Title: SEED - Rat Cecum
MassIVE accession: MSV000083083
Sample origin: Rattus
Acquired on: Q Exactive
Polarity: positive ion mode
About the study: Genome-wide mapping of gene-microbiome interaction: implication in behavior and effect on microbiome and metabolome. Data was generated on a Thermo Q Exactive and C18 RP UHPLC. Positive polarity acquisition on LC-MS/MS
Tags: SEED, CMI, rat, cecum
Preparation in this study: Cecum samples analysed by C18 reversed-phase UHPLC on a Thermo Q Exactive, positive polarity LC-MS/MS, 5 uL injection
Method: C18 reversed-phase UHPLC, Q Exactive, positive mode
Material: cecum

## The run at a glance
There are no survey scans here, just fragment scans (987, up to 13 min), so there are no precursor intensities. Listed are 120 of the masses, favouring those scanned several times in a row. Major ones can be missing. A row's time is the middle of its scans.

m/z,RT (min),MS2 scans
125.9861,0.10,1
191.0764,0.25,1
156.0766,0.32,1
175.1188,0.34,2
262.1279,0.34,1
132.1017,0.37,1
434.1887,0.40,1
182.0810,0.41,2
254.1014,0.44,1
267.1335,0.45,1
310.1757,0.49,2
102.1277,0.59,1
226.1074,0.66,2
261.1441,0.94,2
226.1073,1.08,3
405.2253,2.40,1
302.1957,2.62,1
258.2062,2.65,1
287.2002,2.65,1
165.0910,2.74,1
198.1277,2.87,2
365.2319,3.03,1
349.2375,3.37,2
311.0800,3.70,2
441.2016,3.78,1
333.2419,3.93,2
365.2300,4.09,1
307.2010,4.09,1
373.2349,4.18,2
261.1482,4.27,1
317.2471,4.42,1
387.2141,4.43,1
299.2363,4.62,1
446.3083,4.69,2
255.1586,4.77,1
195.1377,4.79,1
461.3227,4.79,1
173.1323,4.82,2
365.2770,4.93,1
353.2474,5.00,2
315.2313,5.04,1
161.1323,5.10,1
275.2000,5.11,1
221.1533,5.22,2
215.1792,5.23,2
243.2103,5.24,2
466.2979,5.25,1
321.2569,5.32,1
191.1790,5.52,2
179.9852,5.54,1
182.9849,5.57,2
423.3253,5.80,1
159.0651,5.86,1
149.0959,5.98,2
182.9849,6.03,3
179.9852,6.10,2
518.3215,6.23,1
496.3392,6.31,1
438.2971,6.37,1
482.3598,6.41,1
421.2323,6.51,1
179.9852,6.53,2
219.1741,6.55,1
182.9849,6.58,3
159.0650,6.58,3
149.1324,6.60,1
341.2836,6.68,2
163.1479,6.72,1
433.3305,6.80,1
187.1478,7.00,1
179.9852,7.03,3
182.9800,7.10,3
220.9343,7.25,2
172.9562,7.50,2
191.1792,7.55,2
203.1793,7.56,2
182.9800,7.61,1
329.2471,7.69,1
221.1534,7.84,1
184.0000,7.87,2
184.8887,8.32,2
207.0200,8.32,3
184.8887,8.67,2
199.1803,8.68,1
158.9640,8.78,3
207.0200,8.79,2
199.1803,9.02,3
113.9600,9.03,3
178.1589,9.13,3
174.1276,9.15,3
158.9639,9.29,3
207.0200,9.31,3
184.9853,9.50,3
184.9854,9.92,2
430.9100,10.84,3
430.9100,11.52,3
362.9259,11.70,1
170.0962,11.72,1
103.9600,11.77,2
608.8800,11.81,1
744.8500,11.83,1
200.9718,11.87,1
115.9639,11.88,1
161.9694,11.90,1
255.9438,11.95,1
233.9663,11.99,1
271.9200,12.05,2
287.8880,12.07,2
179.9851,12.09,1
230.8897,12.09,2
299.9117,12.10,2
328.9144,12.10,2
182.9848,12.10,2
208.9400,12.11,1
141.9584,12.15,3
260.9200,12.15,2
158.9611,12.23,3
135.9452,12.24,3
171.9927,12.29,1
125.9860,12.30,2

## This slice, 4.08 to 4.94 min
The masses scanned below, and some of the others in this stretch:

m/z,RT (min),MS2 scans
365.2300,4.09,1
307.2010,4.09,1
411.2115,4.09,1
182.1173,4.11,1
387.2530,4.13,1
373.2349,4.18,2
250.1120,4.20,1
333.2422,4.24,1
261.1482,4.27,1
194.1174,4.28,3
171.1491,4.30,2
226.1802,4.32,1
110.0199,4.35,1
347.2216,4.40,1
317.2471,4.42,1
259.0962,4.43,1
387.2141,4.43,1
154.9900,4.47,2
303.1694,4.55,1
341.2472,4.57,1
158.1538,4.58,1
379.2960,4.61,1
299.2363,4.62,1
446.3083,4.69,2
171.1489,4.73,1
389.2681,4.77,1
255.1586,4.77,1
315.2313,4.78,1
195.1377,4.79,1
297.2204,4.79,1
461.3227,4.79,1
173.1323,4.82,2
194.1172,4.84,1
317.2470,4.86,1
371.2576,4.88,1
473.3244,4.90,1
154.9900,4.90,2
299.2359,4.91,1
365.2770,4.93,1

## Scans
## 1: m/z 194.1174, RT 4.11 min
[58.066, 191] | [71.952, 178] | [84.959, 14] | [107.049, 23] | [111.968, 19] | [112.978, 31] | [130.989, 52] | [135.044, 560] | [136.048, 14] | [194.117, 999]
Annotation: Likely formula C11H16NO2 ([M]+, ion C11H16NO2+).
Structure candidates for C11H16NO2 [M]+, most likely first: (4-carboxyphenyl)methyl-trimethylazanium, C[N+](C)(C)Cc1ccc(C(=O)O)cc1 (48%); (3-carboxyphenyl)methyl-trimethylazanium, C[N+](C)(C)Cc1cccc(C(=O)O)c1 (3%); not listed (49%)
Assigned peaks: 58.066 C3H8N+ (C8H8O2 lost); 107.049 C7H7O+ (C4H9NO lost); 135.044 C8H7O2+ (C3H9N lost); 194.117 C11H16NO2+ precursor

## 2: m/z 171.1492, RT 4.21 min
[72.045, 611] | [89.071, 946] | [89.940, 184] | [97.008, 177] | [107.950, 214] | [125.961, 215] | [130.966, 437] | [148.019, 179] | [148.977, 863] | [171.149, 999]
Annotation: [M+H]+ of C9H18N2O; best candidate, uncertain: 3-Cyclohexyl-1,1-dimethylurea, CN(C)C(=O)NC1CCCCC1.

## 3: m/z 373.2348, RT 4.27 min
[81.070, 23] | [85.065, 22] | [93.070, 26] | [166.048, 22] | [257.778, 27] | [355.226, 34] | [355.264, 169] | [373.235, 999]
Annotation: Best ion formula, uncertain: C21H34NaO4+. A better scan would help confirm this.

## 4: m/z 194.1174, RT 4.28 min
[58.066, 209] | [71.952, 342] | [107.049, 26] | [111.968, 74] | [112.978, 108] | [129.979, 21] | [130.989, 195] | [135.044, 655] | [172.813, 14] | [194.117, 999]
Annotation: Likely formula C11H16NO2 ([M]+, ion C11H16NO2+).
Structure candidates for C11H16NO2 [M]+, most likely first: (4-carboxyphenyl)methyl-trimethylazanium, C[N+](C)(C)Cc1ccc(C(=O)O)cc1 (48%); (3-carboxyphenyl)methyl-trimethylazanium, C[N+](C)(C)Cc1cccc(C(=O)O)c1 (3%); not listed (49%)
Assigned peaks: 58.066 C3H8N+ (C8H8O2 lost); 135.044 C8H7O2+ (C3H9N lost); 194.117 C11H16NO2+ precursor

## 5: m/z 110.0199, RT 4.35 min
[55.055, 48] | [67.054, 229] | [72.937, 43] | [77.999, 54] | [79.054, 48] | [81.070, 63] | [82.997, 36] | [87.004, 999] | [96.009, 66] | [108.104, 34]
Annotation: Likely inorganic or metal-containing ion. A better scan would help confirm this.

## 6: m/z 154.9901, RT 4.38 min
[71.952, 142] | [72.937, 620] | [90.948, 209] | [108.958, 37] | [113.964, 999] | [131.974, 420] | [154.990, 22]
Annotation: Likely inorganic or metal-containing ion.

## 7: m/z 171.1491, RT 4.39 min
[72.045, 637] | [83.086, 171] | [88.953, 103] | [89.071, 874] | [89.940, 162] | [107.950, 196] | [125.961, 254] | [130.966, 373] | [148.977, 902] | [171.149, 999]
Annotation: Best ion formula, uncertain: C9H19N2O+.

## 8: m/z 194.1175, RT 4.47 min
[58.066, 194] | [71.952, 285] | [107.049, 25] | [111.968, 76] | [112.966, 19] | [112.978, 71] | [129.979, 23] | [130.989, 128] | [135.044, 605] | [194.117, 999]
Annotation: Likely formula C11H16NO2 ([M]+, ion C11H16NO2+).
Structure candidates for C11H16NO2 [M]+, most likely first: (4-carboxyphenyl)methyl-trimethylazanium, C[N+](C)(C)Cc1ccc(C(=O)O)cc1 (48%); (3-carboxyphenyl)methyl-trimethylazanium, C[N+](C)(C)Cc1cccc(C(=O)O)c1 (3%); not listed (49%)
Assigned peaks: 58.066 C3H8N+ (C8H8O2 lost); 107.049 C7H7O+ (C4H9NO lost); 135.044 C8H7O2+ (C3H9N lost); 194.117 C11H16NO2+ precursor

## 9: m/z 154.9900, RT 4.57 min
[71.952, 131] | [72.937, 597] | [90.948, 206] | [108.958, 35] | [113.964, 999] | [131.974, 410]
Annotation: Likely inorganic or metal-containing ion.

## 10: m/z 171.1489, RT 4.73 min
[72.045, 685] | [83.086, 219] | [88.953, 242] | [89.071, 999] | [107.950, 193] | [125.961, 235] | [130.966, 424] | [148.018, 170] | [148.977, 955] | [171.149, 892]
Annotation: [M+H]+ of C9H18N2O; best candidate, uncertain: 3-Cyclohexyl-1,1-dimethylurea, CN(C)C(=O)NC1CCCCC1.

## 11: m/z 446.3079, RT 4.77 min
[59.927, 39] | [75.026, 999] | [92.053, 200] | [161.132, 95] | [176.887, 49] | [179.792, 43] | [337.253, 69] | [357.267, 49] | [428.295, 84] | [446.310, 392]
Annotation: Best ion formula, uncertain: C27H44NO2S+.
Structure candidates for C27H45NO3S [M+H-H2O]+, most likely first: CSCCNC(=O)CCC(C)C1CCC2C3C(=O)CC4CC(O)CCC4(C)C3CCC12C (in silico) (14%); not listed (86%)
Assigned peaks: 75.026 C3H7S+; 92.053 C3H10NS+; 161.132 C12H17+; 337.253 C24H33O+; 446.310 C27H44NO2S+ precursor

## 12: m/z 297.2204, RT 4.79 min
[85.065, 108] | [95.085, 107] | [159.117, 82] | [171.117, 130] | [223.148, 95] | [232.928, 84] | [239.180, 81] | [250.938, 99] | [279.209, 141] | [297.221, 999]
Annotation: Ion formula C21H29O+; adduct and structure open.
Assigned peaks: 85.065 C5H9O+; 95.085 C7H11+; 159.117 C12H15+ (C9H14O lost); 171.117 C13H15+ (C8H14O lost); 223.148 C17H19+ (C4H10O lost); 239.180 C18H23+ (C3H6O lost); 297.221 C21H29O+ precursor

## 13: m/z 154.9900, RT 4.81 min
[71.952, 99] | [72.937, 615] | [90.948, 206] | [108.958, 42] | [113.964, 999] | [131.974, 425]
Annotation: Likely inorganic or metal-containing ion.

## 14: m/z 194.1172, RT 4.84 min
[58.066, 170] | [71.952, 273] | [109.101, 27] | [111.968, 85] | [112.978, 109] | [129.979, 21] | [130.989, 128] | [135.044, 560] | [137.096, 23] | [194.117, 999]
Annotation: Likely formula C11H16NO2 ([M]+, ion C11H16NO2+).
Structure candidates for C11H16NO2 [M]+, most likely first: (4-carboxyphenyl)methyl-trimethylazanium, C[N+](C)(C)Cc1ccc(C(=O)O)cc1 (48%); (3-carboxyphenyl)methyl-trimethylazanium, C[N+](C)(C)Cc1cccc(C(=O)O)c1 (3%); not listed (49%)
Assigned peaks: 58.066 C3H8N+ (C8H8O2 lost); 109.101 C8H13+ (C3H3NO2 lost); 135.044 C8H7O2+ (C3H9N lost); 137.096 C9H13O+ (C2H3NO lost); 194.117 C11H16NO2+ precursor

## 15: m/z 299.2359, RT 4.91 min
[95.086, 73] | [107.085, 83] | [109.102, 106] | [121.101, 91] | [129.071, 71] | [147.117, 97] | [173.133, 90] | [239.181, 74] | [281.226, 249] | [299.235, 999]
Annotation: Likely formula C21H30O ([M+H]+, ion C21H31O+).
Structure candidates, most likely first: pregnenolone, CC(=O)C1CCC2C3CC=C4CC(O)CCC4(C)C3CCC12C as [M+H-H2O]+ (16%); CC=C1C(=O)CC2C3CCC4=CCCCC4(C)C3CCC12C as [M+H]+ (8%); Aglawone, CC=C1C(=O)CC2C3CCC4CC(O)CCC4(C)C3CCC12C as [M+H-H2O]+ (7%); COC1=CC2=CCC3C(CCC4(C)C5CC(C5)C34)C2(C)CC1 as [M+H]+ (4%); not listed (65%)
Assigned peaks: 95.086 C7H11+; 107.085 C8H11+ (C13H20O lost); 109.102 C8H13+ (C13H18O lost); 121.101 C9H13+ (C12H18O lost); 129.071 C10H9+ (C11H22O lost); 147.117 C11H15+ (C10H16O lost); 173.133 C13H17+ (C8H14O lost); 281.226 C21H29+ (H2O lost); 299.235 C21H31O+ precursor

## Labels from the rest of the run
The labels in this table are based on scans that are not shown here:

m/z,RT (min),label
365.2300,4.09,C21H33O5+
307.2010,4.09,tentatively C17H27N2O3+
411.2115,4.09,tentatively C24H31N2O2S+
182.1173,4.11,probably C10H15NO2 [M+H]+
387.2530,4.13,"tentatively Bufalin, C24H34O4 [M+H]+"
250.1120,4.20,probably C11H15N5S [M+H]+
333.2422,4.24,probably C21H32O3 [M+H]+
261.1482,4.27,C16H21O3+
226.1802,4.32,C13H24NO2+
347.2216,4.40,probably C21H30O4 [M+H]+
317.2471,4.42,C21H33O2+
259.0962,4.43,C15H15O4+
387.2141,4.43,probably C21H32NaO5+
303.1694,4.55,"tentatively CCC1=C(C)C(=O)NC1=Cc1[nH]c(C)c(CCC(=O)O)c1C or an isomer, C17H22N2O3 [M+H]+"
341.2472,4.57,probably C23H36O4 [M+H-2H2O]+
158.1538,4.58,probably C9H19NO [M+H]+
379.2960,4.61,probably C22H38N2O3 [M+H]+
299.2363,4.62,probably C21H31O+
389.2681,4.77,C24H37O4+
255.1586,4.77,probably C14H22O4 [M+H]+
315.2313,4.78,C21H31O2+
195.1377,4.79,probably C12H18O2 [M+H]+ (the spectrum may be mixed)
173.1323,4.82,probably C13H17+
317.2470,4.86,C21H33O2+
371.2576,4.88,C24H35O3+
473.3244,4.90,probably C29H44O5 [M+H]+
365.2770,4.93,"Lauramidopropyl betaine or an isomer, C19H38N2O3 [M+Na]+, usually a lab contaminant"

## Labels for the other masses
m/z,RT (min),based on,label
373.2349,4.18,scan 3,tentatively C21H34NaO4+
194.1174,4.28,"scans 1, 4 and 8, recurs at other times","probably C11H16NO2 [M]+ (perhaps background, or a peak's tail)"
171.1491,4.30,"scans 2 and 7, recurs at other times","tentatively 3-Cyclohexyl-1,1-dimethylurea, C9H18N2O [M+H]+ (perhaps background, or a peak's tail)"
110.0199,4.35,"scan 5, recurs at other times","probably an inorganic or metal-containing ion (perhaps background, or a peak's tail)"
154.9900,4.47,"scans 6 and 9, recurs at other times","probably an inorganic or metal-containing ion (perhaps background, or a peak's tail)"
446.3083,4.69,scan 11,tentatively C27H44NO2S+
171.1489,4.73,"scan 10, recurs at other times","tentatively 3-Cyclohexyl-1,1-dimethylurea, C9H18N2O [M+H]+ (perhaps background, or a peak's tail)"
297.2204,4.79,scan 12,C21H29O+
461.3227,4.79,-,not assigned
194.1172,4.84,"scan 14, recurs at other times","probably C11H16NO2 [M]+ (perhaps background, or a peak's tail)"
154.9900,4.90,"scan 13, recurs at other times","probably an inorganic or metal-containing ion (perhaps background, or a peak's tail)"
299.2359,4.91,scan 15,probably C21H30O [M+H]+